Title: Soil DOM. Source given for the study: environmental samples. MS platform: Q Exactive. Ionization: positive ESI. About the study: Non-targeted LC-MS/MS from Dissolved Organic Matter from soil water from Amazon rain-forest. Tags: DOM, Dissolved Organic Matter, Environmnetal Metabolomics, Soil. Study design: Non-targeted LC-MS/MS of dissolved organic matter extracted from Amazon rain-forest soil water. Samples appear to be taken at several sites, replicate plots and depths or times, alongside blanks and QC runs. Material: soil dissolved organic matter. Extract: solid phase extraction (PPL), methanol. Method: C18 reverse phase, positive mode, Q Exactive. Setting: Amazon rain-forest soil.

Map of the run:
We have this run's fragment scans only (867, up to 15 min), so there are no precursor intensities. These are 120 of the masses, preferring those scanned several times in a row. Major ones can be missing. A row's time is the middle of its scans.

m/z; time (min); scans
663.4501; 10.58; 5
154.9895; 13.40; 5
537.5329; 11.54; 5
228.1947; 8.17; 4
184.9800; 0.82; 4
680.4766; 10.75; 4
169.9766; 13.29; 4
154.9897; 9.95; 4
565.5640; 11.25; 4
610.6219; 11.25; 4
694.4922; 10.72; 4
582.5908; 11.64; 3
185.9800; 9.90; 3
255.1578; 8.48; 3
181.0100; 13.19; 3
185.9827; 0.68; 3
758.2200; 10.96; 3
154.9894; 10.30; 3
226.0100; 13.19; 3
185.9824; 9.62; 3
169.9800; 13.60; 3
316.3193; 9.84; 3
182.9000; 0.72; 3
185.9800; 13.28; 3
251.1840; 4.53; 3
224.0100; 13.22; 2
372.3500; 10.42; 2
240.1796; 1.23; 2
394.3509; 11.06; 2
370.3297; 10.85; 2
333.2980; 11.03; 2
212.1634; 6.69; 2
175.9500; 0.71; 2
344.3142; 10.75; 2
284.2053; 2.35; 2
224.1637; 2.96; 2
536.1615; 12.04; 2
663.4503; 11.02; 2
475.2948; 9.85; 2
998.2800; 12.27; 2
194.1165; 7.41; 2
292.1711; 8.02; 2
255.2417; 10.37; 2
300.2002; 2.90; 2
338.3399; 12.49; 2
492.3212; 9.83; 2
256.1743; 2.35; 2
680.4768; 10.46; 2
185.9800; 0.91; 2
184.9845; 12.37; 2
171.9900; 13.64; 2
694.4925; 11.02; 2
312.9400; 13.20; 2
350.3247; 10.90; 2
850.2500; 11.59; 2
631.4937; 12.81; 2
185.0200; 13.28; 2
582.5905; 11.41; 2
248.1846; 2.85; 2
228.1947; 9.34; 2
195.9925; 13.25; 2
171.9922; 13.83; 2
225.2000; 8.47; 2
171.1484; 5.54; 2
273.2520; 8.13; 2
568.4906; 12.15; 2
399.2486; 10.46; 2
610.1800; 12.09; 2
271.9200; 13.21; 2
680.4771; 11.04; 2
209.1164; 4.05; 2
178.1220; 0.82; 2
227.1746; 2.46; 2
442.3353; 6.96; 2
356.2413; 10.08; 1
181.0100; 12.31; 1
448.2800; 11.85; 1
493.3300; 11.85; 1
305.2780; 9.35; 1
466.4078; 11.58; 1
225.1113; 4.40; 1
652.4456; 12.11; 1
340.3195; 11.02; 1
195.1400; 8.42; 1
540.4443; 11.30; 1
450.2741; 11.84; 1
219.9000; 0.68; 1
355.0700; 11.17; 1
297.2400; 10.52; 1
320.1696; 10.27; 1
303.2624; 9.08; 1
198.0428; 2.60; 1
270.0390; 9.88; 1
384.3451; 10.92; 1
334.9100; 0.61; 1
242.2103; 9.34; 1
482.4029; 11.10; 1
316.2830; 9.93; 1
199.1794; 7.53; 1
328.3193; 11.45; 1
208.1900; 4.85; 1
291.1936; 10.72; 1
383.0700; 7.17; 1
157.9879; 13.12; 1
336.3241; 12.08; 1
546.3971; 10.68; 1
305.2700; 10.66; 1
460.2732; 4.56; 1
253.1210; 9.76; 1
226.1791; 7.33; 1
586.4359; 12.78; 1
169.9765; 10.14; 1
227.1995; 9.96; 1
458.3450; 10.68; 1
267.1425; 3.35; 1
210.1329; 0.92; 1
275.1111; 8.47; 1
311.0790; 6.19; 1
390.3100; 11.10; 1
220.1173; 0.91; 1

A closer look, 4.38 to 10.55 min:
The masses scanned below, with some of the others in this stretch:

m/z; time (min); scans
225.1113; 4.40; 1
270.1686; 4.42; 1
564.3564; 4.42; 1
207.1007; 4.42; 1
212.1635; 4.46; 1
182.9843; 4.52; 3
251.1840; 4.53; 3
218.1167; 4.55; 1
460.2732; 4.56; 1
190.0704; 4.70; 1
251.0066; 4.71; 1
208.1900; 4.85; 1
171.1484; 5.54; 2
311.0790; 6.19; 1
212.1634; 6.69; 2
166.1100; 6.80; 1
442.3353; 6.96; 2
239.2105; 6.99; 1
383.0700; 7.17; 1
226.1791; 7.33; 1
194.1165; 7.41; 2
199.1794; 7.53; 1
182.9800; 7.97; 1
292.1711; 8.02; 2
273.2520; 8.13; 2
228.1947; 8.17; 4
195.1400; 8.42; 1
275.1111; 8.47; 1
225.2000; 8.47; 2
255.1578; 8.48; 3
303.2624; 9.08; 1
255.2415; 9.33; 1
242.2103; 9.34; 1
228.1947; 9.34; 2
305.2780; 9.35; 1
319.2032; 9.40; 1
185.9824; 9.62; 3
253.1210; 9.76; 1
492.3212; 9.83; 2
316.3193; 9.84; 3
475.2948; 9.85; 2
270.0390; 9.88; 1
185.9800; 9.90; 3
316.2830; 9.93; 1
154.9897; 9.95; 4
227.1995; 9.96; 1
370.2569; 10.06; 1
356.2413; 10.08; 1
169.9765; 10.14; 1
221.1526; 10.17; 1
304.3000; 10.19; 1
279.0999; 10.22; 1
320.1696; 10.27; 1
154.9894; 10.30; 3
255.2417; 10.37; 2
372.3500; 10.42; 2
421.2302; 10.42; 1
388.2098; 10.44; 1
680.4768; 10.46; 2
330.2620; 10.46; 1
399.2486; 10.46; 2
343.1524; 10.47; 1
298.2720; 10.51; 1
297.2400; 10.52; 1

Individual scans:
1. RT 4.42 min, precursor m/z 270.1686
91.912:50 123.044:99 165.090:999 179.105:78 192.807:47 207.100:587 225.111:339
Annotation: Ion C14H24NO4+, likely [M+NH4]+ of C14H20O4; structure open.

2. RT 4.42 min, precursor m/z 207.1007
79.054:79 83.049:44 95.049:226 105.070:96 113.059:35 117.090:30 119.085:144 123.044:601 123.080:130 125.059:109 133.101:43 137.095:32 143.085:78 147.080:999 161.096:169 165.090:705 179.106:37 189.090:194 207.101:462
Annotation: Assigned ions: 165.090 C10H13O2+, 147.080 C10H11O+, 123.044 C7H7O2+. Composition C12H15O3+; not identified further.

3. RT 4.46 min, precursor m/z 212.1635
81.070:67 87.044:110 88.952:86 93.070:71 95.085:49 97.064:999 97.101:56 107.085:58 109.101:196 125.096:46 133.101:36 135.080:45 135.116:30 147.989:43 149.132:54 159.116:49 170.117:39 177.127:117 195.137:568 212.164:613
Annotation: Assigned product ions: 195.137 C12H19O2+, 177.127 C12H17O+, 109.101 C8H13+, 97.064 C6H9O+. Composition C12H22NO2+; not identified further.

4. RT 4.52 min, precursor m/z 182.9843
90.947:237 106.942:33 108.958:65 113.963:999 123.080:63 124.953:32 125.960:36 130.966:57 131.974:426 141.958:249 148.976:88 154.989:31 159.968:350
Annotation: Likely inorganic or metal-containing ion.

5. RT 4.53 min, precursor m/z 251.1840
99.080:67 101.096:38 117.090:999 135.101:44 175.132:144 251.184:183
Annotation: Ion C12H27O5+, likely [M+H]+ of C12H26O5; structure open. Class: Organooxygen compounds.
Possible structures for C12H26O5 [M+H]+ (probability):
- CC(O)COCC(C)OC(C)COCC(C)O (0.29)
- Tetrapropylene glycol, CC(O)COC(C)COC(C)COC(C)CO (0.18)
- CC(O)COC(C)COCC(C)OCC(C)O (0.17)
- 1-[2-[2-(2-hydroxypropoxy)propoxy]propoxy]propan-2-ol, CC(O)COCC(C)OCC(C)OCC(C)O (0.09)
- 3-[3-[3-(3-hydroxypropoxy)propoxy]propoxy]propan-1-ol, OCCCOCCCOCCCOCCCO (0.09)
- other (0.18)

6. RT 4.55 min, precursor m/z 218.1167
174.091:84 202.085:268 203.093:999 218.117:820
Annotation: Fragments: 202.085 C12H12NO2+, 174.091 C11H12NO+. Composition C13H16NO2+; not identified further.
Possible structures (probability):
- 6,7-dimethoxy-1,2-dimethylisoquinolin-2-ium, COc1cc2cc[n+](C)c(C)c2cc1OC as [M]+ (0.09)
- 6,7-dimethoxy-1,3-dimethylisoquinoline, COc1cc2cc(C)nc(C)c2cc1OC as [M+H]+ (0.07)
- other (0.84)

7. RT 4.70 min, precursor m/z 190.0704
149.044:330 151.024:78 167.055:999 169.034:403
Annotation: Likely siloxane background ion.

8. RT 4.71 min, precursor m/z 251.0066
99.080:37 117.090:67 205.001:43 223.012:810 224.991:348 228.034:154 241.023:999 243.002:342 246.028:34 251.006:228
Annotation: Precursor loses CO to 223.012.

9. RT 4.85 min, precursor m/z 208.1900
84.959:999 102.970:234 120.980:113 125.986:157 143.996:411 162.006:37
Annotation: Ion formula probably C10H26NO3+. This spectrum alone may not be enough to confirm it. Much of the strong signal is not assigned to this ion.

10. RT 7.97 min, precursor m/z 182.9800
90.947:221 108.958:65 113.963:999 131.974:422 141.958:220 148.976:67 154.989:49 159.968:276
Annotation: Likely inorganic or metal-containing ion.

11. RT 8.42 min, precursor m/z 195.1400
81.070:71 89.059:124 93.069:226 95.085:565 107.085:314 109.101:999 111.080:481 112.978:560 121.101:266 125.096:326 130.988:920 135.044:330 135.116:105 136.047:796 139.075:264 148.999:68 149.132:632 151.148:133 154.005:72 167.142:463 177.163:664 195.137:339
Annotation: Fragments: 167.142 C11H19O+, 149.132 C11H17+, 125.096 C8H13O+, 111.080 C7H11O+, 109.101 C8H13+, 95.085 C7H11+. Ion formula probably C12H19O2+.

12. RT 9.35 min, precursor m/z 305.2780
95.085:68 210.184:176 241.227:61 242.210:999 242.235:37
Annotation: Ion formula probably C16H37N2O3+. This ion alone may not settle the call.

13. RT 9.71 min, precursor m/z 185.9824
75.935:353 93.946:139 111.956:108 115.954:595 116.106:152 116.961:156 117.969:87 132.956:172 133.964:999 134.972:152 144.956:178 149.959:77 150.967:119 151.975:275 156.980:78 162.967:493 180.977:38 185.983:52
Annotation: Likely inorganic or metal-containing ion.

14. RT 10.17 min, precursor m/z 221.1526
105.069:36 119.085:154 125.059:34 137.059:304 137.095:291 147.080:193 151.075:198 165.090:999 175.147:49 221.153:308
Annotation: Fragments: 165.090 C10H13O2+, 151.075 C9H11O2+, 147.080 C10H11O+, 137.095 C9H13O+, 137.059 C8H9O2+, 119.085 C9H11+. Composition C14H21O2+; not identified further.

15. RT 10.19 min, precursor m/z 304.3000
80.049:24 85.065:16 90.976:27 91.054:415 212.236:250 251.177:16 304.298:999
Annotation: Assigned ions: 212.236 C14H30N+, 91.054 C7H7+, 80.049 C5H6N+. Benzododecinium, CCCCCCCCCCCC[N+](C)(C)Cc1ccccc1 or a close isomer (C21H38N, [M]+). Class: Benzene and substituted derivatives.

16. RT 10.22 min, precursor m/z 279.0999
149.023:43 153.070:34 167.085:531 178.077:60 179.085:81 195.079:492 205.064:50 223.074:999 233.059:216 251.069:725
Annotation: Composition C18H15O3+; not identified further.

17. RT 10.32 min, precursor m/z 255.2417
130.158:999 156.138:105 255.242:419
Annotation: Fragment formulas: 156.138 C9H18NO+, 130.158 C8H20N+. Ion C15H31N2O+, likely [M+H]+ of C15H30N2O; structure open. Class: Organic carbonic acids and derivatives.
Possible structures for C15H30N2O [M+H]+ (probability):
- 1,1-dibutyl-3-cyclohexylurea, CCCCN(CCCC)C(=O)NC1CCCCC1 (0.25)
- 3-cyclohexyl-1,1-bis(2-methylpropyl)urea, CC(C)CN(CC(C)C)C(=O)NC1CCCCC1 (0.17)
- other (0.58)

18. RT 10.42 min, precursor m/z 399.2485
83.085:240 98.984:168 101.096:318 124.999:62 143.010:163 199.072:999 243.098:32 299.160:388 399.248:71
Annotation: Fragments: 299.160 C12H28O6P+, 199.072 C6H16O5P+, 101.096 C6H13O+. Tri(butoxyethyl)phosphate, C18H39O7P, [M+H]+, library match (level 2). SMILES CCCCOCCOP(=O)(OCCOCCCC)OCCOCCCC. Belongs to Organic phosphoric acids and derivatives.

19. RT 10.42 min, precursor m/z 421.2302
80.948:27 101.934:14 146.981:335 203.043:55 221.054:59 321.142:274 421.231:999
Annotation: Elutes with scan 18, and the two masses fit one molecule, C18H39O7P, as [M+H]+ there and [M+Na]+ here. So this ion is probably C18H39NaO7P+.
Possible structures for C18H39O7P [M+Na]+ (probability):
- Tri(butoxyethyl)phosphate, CCCCOCCOP(=O)(OCCOCCCC)OCCOCCCC (0.17)
- other (0.83)

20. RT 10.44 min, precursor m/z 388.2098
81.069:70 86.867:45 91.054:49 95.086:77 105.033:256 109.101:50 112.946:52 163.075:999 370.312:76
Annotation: Composition C22H30NO5+; not identified further.

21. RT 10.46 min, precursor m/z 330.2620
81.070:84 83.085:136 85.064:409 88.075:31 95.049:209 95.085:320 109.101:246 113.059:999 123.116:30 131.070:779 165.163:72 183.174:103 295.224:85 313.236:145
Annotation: Composition C18H36NO4+; not identified further.

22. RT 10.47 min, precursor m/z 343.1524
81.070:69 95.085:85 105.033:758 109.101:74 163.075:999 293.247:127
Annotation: Assigned ions: 163.075 C10H11O2+, 109.101 C8H13+, 105.033 C7H5O+, 95.085 C7H11+. Composition C20H23O5+; not identified further. Class: Benzene and substituted derivatives.

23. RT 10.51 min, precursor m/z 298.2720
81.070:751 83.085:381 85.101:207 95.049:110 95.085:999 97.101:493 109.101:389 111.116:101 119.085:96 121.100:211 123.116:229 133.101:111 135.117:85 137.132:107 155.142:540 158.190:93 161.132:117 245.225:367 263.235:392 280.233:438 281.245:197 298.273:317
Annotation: Composition C18H36NO2+; not identified further. Class: Fatty Acyls.

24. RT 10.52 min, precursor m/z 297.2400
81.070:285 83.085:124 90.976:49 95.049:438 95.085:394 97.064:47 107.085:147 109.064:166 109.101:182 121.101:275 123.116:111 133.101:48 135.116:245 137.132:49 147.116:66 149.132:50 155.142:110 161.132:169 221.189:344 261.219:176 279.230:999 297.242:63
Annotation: Peaks explained: 279.230 C18H31O2+, 95.049 C6H7O+. Composition C18H33O3+; not identified further.

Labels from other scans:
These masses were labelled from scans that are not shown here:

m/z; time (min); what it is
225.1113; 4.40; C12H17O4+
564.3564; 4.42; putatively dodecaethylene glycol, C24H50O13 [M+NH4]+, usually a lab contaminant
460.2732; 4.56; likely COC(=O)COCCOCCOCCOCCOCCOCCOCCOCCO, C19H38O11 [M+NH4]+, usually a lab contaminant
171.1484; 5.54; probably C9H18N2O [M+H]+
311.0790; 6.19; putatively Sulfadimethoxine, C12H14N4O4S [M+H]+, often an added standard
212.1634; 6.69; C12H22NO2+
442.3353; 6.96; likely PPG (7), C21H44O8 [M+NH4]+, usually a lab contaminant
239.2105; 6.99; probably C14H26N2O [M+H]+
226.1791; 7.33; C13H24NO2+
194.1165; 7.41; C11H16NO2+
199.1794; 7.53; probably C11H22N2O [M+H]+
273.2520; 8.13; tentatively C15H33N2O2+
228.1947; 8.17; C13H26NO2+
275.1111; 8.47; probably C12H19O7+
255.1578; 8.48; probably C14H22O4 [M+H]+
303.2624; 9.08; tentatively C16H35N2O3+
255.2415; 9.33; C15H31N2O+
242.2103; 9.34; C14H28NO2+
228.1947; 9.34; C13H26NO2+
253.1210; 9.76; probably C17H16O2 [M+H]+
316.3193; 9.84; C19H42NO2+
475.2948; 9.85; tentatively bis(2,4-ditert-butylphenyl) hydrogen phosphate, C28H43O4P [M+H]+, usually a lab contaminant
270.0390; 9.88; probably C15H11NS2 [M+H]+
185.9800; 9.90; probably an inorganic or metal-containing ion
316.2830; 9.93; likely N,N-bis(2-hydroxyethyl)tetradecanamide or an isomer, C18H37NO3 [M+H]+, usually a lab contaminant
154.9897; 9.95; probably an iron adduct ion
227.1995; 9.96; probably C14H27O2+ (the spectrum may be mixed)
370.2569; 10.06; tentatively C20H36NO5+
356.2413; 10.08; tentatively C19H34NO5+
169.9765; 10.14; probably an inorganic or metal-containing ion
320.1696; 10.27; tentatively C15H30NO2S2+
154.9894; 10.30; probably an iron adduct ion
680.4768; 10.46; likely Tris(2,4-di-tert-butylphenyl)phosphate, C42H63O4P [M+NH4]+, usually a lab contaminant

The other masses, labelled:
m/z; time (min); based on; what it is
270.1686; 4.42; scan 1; probably C14H20O4 [M+NH4]+
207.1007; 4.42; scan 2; C12H15O3+
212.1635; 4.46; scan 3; C12H22NO2+
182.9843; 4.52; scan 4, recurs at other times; probably an inorganic or metal-containing ion (perhaps background, or a peak's tail)
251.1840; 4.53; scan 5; probably C12H26O5 [M+H]+
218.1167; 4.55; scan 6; C13H16NO2+
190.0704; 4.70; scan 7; probably a siloxane background ion
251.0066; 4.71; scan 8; no label
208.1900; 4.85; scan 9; tentatively C10H26NO3+ (the spectrum may be mixed)
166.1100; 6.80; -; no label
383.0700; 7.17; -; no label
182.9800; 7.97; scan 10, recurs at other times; probably an inorganic or metal-containing ion (perhaps background, or a peak's tail)
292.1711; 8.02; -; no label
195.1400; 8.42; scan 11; tentatively C12H19O2+
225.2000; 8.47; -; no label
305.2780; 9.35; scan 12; tentatively C16H37N2O3+
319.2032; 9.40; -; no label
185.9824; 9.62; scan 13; probably an inorganic or metal-containing ion
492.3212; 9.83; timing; probably [M+NH4]+ of the molecule that gives 475.2948 (C28H43O4P), usually a lab contaminant
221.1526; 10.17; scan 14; C14H21O2+
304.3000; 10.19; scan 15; Benzododecinium or an isomer, C21H38N [M]+, usually a lab contaminant
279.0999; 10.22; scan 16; C18H15O3+
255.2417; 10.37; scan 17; probably C15H30N2O [M+H]+
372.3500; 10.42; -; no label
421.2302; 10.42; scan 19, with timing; probably [M+Na]+ of the molecule that gives 399.2486 (putatively Tri(butoxyethyl)phosphate), usually a lab contaminant
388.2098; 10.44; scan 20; C22H30NO5+
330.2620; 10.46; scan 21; C18H36NO4+
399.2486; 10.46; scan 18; putatively Tri(butoxyethyl)phosphate, C18H39O7P [M+H]+, usually a lab contaminant
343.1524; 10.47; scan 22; C20H23O5+
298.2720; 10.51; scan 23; C18H36NO2+
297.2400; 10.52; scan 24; C18H33O3+

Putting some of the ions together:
- At 9.85 min, 2 masses probably come from one molecule, tentatively bis(2,4-ditert-butylphenyl) hydrogen phosphate (C28H43O4P), usually a lab contaminant: 475.2948 [M+H]+ and 492.3212 [M+NH4]+.
- At 10.46 min, 2 masses probably come from one molecule, putatively Tri(butoxyethyl)phosphate (C18H39O7P), usually a lab contaminant: 399.2486 [M+H]+ and 421.2302 [M+Na]+.